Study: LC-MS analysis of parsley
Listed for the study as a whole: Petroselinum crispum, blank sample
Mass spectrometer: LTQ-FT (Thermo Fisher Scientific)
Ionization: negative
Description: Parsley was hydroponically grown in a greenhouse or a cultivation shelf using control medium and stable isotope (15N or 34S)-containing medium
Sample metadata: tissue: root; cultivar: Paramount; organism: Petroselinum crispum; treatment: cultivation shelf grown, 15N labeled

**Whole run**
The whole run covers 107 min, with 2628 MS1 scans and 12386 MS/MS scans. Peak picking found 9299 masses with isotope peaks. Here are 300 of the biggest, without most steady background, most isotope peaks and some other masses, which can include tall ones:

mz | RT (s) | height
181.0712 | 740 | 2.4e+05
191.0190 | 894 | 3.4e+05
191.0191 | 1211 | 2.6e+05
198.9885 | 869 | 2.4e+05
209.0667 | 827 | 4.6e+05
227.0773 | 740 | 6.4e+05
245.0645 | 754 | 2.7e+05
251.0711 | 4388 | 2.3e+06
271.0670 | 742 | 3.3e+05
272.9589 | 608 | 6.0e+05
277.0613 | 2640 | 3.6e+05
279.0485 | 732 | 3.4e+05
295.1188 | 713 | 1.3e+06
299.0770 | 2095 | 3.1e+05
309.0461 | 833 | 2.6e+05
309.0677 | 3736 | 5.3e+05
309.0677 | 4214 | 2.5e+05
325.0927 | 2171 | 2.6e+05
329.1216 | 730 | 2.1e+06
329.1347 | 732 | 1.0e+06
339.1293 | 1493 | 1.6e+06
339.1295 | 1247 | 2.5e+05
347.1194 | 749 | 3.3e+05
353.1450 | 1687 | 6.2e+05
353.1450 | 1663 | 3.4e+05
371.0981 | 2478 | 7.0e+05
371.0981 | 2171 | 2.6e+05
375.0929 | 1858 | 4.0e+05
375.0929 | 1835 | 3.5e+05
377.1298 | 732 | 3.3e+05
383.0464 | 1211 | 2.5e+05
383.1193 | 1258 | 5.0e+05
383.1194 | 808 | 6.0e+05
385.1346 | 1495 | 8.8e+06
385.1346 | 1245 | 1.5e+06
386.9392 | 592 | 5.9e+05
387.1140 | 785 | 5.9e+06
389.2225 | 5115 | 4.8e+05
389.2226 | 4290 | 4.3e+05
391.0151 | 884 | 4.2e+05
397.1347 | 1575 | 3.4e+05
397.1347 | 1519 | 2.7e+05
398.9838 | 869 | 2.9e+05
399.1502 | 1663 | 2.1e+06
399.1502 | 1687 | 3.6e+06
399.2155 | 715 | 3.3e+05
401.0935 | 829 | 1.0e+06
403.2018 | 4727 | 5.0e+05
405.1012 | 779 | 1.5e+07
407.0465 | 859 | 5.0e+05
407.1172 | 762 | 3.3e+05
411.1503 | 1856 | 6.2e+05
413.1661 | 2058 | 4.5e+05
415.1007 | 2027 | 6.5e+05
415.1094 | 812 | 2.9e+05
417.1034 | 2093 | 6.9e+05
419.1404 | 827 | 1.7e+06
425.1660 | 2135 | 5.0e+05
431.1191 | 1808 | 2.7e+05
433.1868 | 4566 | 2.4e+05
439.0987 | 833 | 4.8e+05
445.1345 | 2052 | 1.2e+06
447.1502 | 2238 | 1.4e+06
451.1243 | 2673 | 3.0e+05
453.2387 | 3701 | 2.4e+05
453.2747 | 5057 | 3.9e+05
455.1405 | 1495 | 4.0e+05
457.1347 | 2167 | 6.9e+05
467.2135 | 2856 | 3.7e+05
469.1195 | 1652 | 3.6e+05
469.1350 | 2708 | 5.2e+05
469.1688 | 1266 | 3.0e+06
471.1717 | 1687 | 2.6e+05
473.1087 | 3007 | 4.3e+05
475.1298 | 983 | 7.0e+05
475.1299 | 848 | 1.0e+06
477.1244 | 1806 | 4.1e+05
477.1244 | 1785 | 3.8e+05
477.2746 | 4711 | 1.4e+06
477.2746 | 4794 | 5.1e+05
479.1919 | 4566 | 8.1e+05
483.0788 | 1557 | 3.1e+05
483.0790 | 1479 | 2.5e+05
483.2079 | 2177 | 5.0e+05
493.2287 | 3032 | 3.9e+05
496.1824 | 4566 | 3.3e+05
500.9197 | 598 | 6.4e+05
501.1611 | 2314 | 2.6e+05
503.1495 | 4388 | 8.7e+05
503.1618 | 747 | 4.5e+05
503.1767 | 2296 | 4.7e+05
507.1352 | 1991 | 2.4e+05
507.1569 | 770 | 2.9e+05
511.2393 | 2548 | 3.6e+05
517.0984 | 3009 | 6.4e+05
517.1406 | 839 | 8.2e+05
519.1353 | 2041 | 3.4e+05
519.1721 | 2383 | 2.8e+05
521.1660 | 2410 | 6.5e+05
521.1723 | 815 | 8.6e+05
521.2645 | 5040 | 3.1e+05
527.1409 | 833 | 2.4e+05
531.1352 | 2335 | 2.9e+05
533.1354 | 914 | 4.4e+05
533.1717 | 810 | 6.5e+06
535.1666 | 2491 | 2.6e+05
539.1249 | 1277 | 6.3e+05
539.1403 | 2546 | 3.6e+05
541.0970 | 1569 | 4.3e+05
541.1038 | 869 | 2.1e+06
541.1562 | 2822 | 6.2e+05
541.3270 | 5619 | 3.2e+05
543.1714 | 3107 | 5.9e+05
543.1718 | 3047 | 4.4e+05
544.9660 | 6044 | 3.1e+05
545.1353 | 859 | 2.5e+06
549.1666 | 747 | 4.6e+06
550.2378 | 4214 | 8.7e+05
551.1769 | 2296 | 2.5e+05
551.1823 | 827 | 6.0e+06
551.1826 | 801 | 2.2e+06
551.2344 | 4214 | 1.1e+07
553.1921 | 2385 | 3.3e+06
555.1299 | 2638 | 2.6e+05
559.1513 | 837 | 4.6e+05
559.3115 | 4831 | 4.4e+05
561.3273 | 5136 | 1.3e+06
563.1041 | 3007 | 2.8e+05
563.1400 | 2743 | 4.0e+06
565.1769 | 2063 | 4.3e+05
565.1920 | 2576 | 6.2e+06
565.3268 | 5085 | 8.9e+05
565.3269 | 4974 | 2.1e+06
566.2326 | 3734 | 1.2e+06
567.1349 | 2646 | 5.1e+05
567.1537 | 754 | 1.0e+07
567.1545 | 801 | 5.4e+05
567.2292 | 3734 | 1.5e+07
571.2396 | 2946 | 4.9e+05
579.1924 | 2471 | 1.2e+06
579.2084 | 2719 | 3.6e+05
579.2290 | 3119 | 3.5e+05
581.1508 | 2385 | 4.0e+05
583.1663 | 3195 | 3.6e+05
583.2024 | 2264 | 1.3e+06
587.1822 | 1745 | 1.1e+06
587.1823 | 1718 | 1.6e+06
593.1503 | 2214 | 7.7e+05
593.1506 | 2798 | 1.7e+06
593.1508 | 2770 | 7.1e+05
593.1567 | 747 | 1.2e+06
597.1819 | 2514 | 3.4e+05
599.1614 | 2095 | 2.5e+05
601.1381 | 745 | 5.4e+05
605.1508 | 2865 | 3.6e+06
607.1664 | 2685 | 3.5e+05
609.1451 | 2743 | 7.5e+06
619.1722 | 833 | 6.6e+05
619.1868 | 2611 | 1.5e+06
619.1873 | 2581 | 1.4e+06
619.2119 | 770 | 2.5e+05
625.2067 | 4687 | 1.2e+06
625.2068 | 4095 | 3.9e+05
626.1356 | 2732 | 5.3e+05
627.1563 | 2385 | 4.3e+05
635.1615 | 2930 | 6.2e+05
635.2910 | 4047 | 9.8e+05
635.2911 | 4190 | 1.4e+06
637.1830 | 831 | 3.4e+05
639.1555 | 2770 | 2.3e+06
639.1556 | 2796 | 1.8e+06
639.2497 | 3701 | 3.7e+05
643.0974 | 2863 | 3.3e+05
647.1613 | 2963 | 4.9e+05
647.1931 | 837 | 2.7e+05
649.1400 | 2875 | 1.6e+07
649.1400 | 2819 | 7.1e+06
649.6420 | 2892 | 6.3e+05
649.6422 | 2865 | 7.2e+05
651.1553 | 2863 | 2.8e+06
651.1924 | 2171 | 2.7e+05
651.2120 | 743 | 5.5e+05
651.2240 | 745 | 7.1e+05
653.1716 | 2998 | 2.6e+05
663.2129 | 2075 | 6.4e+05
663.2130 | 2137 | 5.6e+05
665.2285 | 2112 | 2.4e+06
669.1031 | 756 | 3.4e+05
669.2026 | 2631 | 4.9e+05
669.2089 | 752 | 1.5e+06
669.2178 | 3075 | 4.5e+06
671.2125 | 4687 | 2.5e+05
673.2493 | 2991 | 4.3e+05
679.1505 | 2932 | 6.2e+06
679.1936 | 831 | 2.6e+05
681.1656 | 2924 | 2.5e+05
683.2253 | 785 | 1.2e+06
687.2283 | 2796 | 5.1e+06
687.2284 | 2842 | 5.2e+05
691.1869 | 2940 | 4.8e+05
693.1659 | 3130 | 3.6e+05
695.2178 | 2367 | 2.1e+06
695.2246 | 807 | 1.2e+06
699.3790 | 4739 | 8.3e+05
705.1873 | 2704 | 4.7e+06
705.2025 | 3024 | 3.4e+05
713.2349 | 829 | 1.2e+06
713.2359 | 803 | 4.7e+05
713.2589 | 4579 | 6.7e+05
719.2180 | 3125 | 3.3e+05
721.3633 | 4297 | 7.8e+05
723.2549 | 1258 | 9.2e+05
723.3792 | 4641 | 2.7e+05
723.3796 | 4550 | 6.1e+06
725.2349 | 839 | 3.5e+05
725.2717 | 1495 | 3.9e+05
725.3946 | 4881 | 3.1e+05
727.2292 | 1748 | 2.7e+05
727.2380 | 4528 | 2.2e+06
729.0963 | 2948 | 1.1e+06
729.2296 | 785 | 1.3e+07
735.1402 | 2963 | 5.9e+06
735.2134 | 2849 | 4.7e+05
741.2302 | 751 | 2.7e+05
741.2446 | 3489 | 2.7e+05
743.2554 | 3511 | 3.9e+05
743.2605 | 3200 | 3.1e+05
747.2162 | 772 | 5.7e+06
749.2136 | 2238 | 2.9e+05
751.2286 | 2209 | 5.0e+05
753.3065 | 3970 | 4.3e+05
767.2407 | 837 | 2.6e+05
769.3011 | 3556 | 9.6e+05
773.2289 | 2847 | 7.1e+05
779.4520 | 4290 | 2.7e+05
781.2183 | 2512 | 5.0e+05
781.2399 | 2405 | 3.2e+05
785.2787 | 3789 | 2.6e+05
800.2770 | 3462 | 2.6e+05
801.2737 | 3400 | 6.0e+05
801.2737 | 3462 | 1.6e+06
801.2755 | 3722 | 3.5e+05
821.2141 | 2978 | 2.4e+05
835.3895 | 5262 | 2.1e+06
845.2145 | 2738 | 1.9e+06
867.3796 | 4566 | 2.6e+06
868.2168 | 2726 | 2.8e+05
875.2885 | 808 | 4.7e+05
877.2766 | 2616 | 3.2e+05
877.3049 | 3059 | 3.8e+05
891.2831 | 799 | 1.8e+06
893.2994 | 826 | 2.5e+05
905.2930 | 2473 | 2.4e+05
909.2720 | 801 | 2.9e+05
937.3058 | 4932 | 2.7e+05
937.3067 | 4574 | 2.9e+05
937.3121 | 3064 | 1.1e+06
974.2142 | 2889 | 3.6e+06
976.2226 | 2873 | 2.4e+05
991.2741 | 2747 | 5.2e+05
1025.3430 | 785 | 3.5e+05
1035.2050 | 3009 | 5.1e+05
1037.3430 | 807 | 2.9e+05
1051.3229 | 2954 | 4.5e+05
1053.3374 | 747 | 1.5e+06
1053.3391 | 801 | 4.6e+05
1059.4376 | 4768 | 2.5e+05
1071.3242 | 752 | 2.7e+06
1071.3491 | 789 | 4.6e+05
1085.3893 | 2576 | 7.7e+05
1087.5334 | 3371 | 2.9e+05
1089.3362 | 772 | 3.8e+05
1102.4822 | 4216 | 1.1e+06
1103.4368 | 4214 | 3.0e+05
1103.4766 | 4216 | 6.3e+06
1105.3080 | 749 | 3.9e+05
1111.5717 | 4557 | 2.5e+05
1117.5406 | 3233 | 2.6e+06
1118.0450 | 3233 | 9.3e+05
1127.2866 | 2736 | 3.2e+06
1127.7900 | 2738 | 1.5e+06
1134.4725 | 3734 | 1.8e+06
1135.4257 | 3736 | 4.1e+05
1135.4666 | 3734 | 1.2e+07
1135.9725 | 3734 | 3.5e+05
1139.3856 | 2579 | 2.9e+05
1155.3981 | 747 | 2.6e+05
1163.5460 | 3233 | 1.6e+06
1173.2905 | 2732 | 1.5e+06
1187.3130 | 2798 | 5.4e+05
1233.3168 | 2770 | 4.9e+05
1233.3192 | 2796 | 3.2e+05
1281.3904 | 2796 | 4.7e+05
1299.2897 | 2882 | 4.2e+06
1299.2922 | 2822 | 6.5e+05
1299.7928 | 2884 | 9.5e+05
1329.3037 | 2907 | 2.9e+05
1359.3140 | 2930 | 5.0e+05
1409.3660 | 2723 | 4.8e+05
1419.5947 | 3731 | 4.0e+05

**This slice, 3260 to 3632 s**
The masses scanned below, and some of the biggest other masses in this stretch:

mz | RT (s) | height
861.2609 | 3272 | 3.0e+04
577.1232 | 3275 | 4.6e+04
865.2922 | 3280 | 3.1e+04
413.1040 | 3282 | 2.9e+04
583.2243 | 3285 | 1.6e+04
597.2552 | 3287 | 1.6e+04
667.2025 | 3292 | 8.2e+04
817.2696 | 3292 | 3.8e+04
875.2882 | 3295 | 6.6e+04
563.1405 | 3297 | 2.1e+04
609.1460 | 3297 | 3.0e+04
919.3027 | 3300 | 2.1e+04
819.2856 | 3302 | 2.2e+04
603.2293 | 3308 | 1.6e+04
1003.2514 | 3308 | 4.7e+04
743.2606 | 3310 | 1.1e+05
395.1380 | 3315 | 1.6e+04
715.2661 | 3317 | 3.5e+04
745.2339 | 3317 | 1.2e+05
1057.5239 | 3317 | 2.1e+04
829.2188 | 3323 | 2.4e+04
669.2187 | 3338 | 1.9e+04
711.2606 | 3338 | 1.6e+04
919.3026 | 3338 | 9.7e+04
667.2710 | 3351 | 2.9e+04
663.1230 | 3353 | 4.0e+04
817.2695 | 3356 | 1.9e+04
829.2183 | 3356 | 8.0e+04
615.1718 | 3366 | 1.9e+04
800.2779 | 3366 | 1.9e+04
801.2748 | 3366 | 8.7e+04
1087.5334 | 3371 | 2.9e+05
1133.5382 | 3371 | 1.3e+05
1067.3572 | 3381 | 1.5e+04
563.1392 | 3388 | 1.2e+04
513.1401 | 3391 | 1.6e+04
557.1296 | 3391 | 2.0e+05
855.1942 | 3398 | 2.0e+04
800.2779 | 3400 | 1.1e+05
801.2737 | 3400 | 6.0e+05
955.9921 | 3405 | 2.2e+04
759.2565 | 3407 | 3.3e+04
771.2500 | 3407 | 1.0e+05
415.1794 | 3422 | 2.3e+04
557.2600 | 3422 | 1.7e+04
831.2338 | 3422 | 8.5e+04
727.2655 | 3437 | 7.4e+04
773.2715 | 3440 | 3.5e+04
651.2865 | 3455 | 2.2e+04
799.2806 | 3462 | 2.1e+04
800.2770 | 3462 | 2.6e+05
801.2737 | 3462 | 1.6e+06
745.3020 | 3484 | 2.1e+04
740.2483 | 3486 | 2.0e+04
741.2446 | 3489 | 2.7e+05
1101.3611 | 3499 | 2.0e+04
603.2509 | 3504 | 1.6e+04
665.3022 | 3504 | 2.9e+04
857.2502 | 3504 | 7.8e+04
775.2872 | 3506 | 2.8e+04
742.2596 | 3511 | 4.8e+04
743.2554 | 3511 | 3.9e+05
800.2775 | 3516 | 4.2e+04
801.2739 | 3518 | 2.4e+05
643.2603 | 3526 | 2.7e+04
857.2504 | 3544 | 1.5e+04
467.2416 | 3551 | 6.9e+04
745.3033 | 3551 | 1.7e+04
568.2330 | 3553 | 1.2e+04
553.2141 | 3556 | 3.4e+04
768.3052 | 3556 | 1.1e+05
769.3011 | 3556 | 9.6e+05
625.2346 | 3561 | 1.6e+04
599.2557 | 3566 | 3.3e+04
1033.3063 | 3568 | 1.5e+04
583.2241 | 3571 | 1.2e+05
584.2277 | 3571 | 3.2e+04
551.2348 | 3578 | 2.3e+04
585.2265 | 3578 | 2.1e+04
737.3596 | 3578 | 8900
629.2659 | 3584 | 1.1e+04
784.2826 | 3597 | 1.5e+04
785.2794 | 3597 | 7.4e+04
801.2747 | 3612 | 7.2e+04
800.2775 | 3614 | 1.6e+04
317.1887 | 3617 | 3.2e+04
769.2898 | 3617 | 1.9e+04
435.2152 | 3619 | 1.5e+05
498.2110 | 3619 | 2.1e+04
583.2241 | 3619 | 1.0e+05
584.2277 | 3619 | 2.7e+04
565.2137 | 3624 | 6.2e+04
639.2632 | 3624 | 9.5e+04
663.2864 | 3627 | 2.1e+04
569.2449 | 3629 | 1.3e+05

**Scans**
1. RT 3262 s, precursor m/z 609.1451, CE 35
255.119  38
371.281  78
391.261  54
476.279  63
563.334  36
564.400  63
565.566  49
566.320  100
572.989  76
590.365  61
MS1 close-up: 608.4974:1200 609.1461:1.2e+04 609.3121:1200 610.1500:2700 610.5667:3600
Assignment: Best ion formula, uncertain: C27H29O16-. Much of the strong signal is not assigned to this ion.

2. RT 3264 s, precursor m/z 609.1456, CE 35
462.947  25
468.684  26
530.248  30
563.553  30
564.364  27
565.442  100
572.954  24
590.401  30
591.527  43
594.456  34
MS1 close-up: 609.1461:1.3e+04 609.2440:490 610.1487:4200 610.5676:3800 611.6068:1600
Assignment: Best ion formula, uncertain: C27H29O16-. Much of the strong signal is not assigned to this ion.

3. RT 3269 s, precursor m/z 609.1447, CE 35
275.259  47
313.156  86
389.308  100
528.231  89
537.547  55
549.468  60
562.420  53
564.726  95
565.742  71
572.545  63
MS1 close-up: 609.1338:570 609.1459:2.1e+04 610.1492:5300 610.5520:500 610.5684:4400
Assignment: Best ion formula, uncertain: C27H29O16-. This scan alone may not settle the call. Much of the strong signal is not assigned to this ion.

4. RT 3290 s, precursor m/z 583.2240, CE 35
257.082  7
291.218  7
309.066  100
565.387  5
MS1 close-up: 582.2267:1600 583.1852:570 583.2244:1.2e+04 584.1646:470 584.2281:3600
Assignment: Best ion formula, uncertain: C24H39O16-.

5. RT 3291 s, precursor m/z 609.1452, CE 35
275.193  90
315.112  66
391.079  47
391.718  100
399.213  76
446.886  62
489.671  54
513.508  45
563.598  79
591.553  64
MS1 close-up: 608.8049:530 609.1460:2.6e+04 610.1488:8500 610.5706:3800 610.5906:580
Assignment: Best ion formula, uncertain: C27H29O16-. This scan alone may not settle the call. Much of the strong signal is not assigned to this ion.

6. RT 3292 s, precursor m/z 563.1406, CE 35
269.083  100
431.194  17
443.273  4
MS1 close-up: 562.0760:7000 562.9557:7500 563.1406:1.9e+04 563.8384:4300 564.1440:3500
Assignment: Best ion formula, uncertain: C26H27O14-. Estimated probability 0.52. The spectrum may be mixed.
Peaks:
  269.083: C16H13O4-
Candidates for C25H26O12 [M+HCOO]-, with the chance of each:
  6'-Malonyl-3-Glu Medicarpin (NMR), COc1ccc2c(c1)OC1c3ccc(OC4OC(COC(=O)CC(=O)O)C(O)C(O)C4O)cc3OCC21 (28%)
  something else (72%)

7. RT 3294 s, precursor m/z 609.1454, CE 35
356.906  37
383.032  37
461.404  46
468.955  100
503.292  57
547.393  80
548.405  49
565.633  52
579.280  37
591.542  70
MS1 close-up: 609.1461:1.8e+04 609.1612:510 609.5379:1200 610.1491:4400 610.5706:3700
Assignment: Best ion formula, uncertain: C27H29O16-. Much of the strong signal is not assigned to this ion.

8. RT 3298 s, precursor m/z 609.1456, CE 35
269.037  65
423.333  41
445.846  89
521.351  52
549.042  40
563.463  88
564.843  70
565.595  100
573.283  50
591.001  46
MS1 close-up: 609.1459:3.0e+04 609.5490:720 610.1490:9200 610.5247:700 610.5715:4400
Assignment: Composition C27H29O16-; not identified further. Much of the strong signal is not assigned to this ion.

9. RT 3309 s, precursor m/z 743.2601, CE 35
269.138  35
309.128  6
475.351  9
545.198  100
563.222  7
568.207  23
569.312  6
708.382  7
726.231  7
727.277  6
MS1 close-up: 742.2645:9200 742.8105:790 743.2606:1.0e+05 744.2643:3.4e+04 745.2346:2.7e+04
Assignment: Tentative formulas, best first: C35H43N4O12S- 0.27. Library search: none.

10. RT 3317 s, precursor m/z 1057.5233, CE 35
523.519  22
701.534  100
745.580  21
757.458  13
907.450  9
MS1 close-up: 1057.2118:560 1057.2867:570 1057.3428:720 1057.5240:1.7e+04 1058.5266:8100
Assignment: Best ion formula, uncertain: C52H81O22-. Estimated probability 0.55.
Peaks:
  757.458: C36H69O16-
  907.450: C50H67O15-
Candidates for C52H82O22 [M-H]-, with the chance of each:
  CC1OC(OC2C(OC(=O)C34CCC(C)(C)CC3C3=CCC5C6(C)CCC(OC7OC(C(=O)O)C(O)C(O)C7O)C(C)(C)C6CCC5(C)C3(C)CC4O)OCC(O)C2O)C(O)C(O)C1OC1OCC(O)C(O)C1O (22%)
  CC1(C)CCC2(C(=O)OC3OC(CO)C(O)C(O)C3O)CCC3(C)C(=CCC4C5(C)CCC(OC6OC(C(=O)O)C(OC7OC(CO)C(O)C7O)C(OC7OC(CO)C(O)C7O)C6O)C(C)(C)C5CCC43C)C2C1 (10%)
  CC1(C)CCC2(C(=O)OC3OC(CO)C(O)C(O)C3O)CCC3(C)C(=CCC4C5(C)CCC(OC6OC(C(=O)O)C(O)C(OC7OCC(O)C(O)C7O)C6OC6OCC(O)C(O)C6O)C(C)(C)C5CCC43C)C2C1 (7%)
  something else (61%)

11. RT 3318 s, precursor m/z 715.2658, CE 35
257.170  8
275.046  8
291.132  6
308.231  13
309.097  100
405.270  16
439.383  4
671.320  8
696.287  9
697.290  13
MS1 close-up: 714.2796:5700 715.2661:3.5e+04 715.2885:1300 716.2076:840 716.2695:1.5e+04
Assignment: Tentative formulas, best first: C34H43N4O11S- 0.12. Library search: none.

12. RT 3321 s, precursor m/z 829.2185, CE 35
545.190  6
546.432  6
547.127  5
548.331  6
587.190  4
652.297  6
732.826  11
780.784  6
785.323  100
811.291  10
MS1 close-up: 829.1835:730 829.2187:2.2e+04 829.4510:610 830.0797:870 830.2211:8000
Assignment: Best ion formula, uncertain: C39H41O20-. Much of the strong signal is not assigned to this ion.

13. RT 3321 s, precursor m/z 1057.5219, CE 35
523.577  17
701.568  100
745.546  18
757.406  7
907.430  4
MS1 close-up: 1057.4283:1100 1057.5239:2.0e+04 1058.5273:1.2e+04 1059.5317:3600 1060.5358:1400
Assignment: Best ion formula, uncertain: C52H81O22-. Estimated probability 0.59.
Peaks:
  757.406: C31H65O20-
  907.430: C46H67O18-
Candidates for C52H82O22 [M-H]-, with the chance of each:
  CC1(C)CCC2(C(=O)OC3OC(CO)C(O)C(O)C3O)CCC3(C)C(=CCC4C5(C)CCC(OC6OC(C(=O)O)C(OC7OC(CO)C(O)C7O)C(OC7OC(CO)C(O)C7O)C6O)C(C)(C)C5CCC43C)C2C1 (22%)
  CC1OC(OC2C(OC(=O)C34CCC(C)(C)CC3C3=CCC5C6(C)CCC(OC7OC(C(=O)O)C(O)C(O)C7O)C(C)(C)C6CCC5(C)C3(C)CC4O)OCC(O)C2O)C(O)C(O)C1OC1OCC(O)C(O)C1O (10%)
  CC1(C)CCC2(C(=O)OC3OC(CO)C(O)C(O)C3O)CCC3(C)C(=CCC4C5(C)CCC(OC6OC(C(=O)O)C(O)C(OC7OCC(O)C(O)C7O)C6OC6OCC(O)C(O)C6O)C(C)(C)C5CCC43C)C2C1 (7%)
  something else (61%)

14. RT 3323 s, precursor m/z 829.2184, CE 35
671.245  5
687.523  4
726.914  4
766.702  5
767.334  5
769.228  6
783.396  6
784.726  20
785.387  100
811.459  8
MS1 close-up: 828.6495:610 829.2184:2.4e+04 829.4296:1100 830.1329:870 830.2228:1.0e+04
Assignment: Best ion formula, uncertain: C39H41O20-. This scan alone may not settle the call. Much of the strong signal is not assigned to this ion.

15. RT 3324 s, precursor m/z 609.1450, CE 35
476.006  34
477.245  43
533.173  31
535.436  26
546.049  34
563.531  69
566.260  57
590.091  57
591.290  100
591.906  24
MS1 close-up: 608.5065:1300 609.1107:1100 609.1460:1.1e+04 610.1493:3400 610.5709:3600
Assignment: Best ion formula, uncertain: C27H29O16-. Much of the strong signal is not assigned to this ion.

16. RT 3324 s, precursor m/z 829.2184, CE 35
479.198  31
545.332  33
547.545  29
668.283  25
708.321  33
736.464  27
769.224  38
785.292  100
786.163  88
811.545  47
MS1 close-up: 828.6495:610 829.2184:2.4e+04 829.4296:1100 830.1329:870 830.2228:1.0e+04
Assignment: Best ion formula, uncertain: C39H41O20-. Much of the strong signal is not assigned to this ion.

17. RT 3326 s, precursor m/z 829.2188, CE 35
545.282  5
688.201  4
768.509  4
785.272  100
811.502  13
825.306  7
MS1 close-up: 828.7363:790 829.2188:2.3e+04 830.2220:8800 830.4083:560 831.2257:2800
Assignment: Best ion formula, uncertain: C39H41O20-. Much of the strong signal is not assigned to this ion.

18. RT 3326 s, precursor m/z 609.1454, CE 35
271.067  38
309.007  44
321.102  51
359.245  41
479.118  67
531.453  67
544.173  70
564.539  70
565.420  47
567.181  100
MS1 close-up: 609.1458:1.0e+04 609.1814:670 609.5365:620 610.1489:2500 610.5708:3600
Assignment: Composition C27H29O16-; not identified further. Much of the strong signal is not assigned to this ion.

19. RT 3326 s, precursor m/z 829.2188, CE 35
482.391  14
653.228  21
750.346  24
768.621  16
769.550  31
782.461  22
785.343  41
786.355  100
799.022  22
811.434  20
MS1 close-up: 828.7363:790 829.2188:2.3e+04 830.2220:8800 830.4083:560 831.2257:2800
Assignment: Best ion formula, uncertain: C39H41O20-. This scan alone may not settle the call. Much of the strong signal is not assigned to this ion.

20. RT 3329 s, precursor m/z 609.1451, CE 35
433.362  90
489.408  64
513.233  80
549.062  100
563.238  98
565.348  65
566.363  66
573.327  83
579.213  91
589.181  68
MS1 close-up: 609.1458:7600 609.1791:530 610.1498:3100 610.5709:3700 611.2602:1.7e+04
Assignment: Best ion formula, uncertain: C27H29O16-. This scan alone may not settle the call. Much of the strong signal is not assigned to this ion.

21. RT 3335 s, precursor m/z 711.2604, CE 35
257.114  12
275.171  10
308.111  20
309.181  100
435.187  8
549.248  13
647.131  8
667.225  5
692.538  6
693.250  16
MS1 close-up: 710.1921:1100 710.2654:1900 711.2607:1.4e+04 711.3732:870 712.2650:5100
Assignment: Ion C31H38F3N6O10-; neutral C31H39F3N6O10, RDBE 14; structure open.
Peaks:
  275.171: C9H22F3N4O2-
  309.181: C16H25N2O4-
  667.225: C30H34F3N4O10- (loss of CH4N2)
  693.250: C31H36F3N6O9- (loss of H2O)

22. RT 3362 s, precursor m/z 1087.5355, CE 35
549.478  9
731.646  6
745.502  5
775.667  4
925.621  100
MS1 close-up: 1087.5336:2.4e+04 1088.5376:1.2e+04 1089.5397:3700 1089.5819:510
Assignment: Best ion formula, uncertain: C53H83O23-. This ion alone may not settle the call. Much of the strong signal is not assigned to this ion.

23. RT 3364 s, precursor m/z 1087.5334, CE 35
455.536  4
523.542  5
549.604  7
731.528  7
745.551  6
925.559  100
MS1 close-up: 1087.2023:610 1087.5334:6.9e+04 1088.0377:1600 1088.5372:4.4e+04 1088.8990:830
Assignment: Best ion formula, uncertain: C53H83O23-. This ion alone may not settle the call.

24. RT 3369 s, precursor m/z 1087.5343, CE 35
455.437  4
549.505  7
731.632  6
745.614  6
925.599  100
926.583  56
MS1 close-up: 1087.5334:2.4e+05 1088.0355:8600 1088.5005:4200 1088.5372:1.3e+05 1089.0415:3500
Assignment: Best ion formula, uncertain: C53H83O23-. This ion alone may not settle the call. Much of the strong signal is not assigned to this ion.

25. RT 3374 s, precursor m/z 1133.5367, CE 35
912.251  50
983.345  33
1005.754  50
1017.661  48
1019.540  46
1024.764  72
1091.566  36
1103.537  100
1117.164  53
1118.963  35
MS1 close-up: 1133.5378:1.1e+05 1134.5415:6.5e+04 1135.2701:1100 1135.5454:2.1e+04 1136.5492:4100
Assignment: Best ion formula, uncertain: C54H85O25-. Much of the strong signal is not assigned to this ion.

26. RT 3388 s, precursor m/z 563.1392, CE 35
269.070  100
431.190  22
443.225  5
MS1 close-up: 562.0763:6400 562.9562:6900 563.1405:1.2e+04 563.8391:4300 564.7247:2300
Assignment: Best ion formula, uncertain: C26H27O14-. This ion alone may not settle the call. Much of the strong signal is not assigned to this ion. The spectrum may be mixed.

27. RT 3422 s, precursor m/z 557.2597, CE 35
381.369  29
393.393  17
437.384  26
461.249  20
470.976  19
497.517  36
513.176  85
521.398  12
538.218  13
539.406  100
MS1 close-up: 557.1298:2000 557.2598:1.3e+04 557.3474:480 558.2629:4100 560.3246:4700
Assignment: Best ion formula, uncertain: C27H41O12-. Much of the strong signal is not assigned to this ion.

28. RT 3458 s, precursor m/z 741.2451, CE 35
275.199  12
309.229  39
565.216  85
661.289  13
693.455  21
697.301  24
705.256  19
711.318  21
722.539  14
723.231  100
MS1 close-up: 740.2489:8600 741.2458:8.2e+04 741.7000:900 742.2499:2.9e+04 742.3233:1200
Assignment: Best ion formula, uncertain: C30H45O21-.

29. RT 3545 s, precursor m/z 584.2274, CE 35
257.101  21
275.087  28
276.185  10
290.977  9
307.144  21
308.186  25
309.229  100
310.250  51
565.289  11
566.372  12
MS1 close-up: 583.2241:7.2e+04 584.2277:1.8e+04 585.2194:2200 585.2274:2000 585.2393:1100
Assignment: Tentative formulas, best first: C19H43N3O13PS- 0.19; C26H38N3O10S- 0.08. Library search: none.

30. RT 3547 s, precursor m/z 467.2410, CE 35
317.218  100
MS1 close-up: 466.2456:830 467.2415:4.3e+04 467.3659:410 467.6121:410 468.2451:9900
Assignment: Tentative formulas, best first: C22H36N4O5P- 0.23. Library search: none.

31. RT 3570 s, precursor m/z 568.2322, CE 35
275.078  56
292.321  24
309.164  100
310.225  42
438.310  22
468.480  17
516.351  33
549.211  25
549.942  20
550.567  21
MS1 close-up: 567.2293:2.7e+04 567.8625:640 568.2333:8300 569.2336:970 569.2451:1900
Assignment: No confident formula. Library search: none.

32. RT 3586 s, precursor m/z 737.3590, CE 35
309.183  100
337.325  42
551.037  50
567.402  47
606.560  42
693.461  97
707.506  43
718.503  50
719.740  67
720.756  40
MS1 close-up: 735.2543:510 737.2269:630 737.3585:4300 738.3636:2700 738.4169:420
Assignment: Best ion formula, uncertain: C34H57O17-. Much of the strong signal is not assigned to this ion.

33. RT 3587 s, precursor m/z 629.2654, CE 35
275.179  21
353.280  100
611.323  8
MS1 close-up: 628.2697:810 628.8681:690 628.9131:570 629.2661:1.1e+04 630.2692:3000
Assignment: Tentative formulas, best first: C37H39F2N2O3S- 0.40. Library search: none.

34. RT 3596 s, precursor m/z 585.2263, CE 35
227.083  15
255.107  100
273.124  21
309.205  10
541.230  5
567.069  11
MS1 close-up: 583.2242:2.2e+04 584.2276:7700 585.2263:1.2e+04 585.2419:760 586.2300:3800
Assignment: Tentative formulas, best first: C21H37N4O15- 0.38. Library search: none.

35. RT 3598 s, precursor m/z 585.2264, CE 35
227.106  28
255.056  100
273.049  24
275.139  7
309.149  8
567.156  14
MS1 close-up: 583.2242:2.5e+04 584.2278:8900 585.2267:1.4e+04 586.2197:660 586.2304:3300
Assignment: Best formula C29H33F3N6O2S as [M-H]-; not identified further.
Peaks:
  275.139: C13H21F2N2S-

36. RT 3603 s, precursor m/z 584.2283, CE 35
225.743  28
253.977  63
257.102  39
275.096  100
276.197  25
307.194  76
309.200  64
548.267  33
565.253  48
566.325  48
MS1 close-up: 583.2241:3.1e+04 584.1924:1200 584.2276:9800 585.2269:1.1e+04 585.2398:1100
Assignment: No confident formula. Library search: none.

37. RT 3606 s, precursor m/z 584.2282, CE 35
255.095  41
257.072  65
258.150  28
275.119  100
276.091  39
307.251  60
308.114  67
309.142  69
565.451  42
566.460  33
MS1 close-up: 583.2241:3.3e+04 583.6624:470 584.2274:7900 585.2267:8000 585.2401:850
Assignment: No confident formula. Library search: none.

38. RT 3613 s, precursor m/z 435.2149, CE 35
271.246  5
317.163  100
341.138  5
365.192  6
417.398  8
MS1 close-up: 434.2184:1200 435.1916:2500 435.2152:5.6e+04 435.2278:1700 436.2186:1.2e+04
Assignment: Tentative formulas, best first: C19H35N2O7S- 0.11. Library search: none.

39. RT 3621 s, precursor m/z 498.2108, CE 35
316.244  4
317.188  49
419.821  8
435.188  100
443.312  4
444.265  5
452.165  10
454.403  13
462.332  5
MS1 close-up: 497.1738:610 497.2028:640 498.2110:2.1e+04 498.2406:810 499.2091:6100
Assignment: Tentative formulas, best first: C20H37NO11P- 0.34. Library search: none.

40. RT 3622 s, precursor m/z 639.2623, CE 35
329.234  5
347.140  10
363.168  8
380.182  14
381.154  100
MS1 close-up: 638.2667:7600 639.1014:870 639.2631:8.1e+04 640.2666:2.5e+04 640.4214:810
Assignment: Tentative formulas, best first: C34H38F3N4O3S- 0.28. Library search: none.

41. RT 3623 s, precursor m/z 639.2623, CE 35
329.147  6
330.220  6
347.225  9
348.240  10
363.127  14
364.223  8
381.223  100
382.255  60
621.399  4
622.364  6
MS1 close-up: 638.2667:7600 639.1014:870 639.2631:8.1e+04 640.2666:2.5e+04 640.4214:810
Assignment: Tentative formulas, best first: C34H38F3N4O3S- 0.31. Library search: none.

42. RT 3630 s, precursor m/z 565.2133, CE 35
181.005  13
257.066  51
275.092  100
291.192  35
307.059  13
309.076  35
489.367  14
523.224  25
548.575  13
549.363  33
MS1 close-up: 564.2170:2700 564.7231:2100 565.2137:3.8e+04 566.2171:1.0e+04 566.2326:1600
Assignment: Tentative formulas, best first: C18H38N4O14P- 0.32. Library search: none.

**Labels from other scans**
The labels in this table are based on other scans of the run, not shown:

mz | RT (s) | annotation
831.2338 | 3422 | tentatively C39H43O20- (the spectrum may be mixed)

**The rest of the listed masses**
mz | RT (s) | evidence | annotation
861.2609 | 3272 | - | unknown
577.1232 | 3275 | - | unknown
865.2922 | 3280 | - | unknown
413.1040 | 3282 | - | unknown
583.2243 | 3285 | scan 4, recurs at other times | tentatively C24H39O16- (perhaps background, or a peak's tail)
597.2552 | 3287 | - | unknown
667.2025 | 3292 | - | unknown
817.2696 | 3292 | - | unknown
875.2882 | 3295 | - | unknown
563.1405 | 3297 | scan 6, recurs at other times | tentatively C26H27O14- (the spectrum may be mixed) (perhaps background, or a peak's tail)
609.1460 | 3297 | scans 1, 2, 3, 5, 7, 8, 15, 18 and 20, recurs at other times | tentatively C27H29O16- (the spectrum may be mixed) (perhaps background, or a peak's tail)
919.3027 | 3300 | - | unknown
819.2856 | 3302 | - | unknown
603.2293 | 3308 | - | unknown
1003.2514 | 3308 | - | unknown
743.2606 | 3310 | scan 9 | unknown
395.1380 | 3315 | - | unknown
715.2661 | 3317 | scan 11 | unknown
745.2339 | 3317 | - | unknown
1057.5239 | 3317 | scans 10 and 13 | tentatively C52H81O22-
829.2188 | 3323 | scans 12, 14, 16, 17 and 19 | tentatively C39H41O20- (the spectrum may be mixed)
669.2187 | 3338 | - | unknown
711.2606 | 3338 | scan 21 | C31H38F3N6O10-
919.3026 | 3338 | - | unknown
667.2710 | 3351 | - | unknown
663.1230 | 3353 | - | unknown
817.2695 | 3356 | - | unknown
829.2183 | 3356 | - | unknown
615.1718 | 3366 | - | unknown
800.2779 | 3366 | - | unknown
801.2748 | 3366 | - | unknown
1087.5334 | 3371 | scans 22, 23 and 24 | tentatively C53H83O23- (the spectrum may be mixed)
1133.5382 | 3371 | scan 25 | tentatively C54H85O25- (the spectrum may be mixed)
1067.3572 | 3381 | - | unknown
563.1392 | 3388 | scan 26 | tentatively C26H27O14- (the spectrum may be mixed)
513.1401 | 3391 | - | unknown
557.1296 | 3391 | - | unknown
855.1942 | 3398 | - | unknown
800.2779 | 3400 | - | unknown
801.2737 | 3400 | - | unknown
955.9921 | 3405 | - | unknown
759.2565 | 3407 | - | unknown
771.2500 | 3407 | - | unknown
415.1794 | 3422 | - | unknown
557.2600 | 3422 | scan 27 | tentatively C27H41O12- (the spectrum may be mixed)
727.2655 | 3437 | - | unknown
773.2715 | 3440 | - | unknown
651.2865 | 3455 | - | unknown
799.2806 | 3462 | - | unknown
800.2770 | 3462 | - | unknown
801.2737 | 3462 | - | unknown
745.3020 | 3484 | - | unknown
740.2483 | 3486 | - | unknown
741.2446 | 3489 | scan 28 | tentatively C30H45O21-
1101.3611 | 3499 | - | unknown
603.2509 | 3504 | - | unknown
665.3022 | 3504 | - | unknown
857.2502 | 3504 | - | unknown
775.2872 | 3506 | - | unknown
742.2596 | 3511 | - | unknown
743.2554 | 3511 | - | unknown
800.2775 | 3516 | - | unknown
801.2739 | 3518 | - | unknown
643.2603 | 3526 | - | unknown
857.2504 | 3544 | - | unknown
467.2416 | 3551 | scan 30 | unknown
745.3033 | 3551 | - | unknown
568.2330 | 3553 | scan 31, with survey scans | probably an isotope peak of 567.2296
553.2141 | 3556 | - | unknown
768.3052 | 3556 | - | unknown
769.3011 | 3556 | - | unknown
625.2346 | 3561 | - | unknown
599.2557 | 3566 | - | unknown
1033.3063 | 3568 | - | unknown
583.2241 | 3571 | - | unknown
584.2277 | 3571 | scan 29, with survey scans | probably an isotope peak of 583.2241
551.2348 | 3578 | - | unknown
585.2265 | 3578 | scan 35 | probably C29H33F3N6O2S [M-H]-
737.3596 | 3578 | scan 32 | tentatively C34H57O17- (the spectrum may be mixed)
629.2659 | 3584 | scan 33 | unknown
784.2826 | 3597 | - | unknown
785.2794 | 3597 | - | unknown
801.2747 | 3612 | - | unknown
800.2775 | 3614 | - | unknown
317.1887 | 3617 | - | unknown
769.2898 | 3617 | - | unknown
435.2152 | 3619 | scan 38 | unknown
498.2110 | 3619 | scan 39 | unknown
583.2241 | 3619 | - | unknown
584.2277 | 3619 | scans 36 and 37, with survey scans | probably an isotope peak of 583.2241
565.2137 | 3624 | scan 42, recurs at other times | unknown (perhaps background, or a peak's tail)
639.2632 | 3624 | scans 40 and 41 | unknown
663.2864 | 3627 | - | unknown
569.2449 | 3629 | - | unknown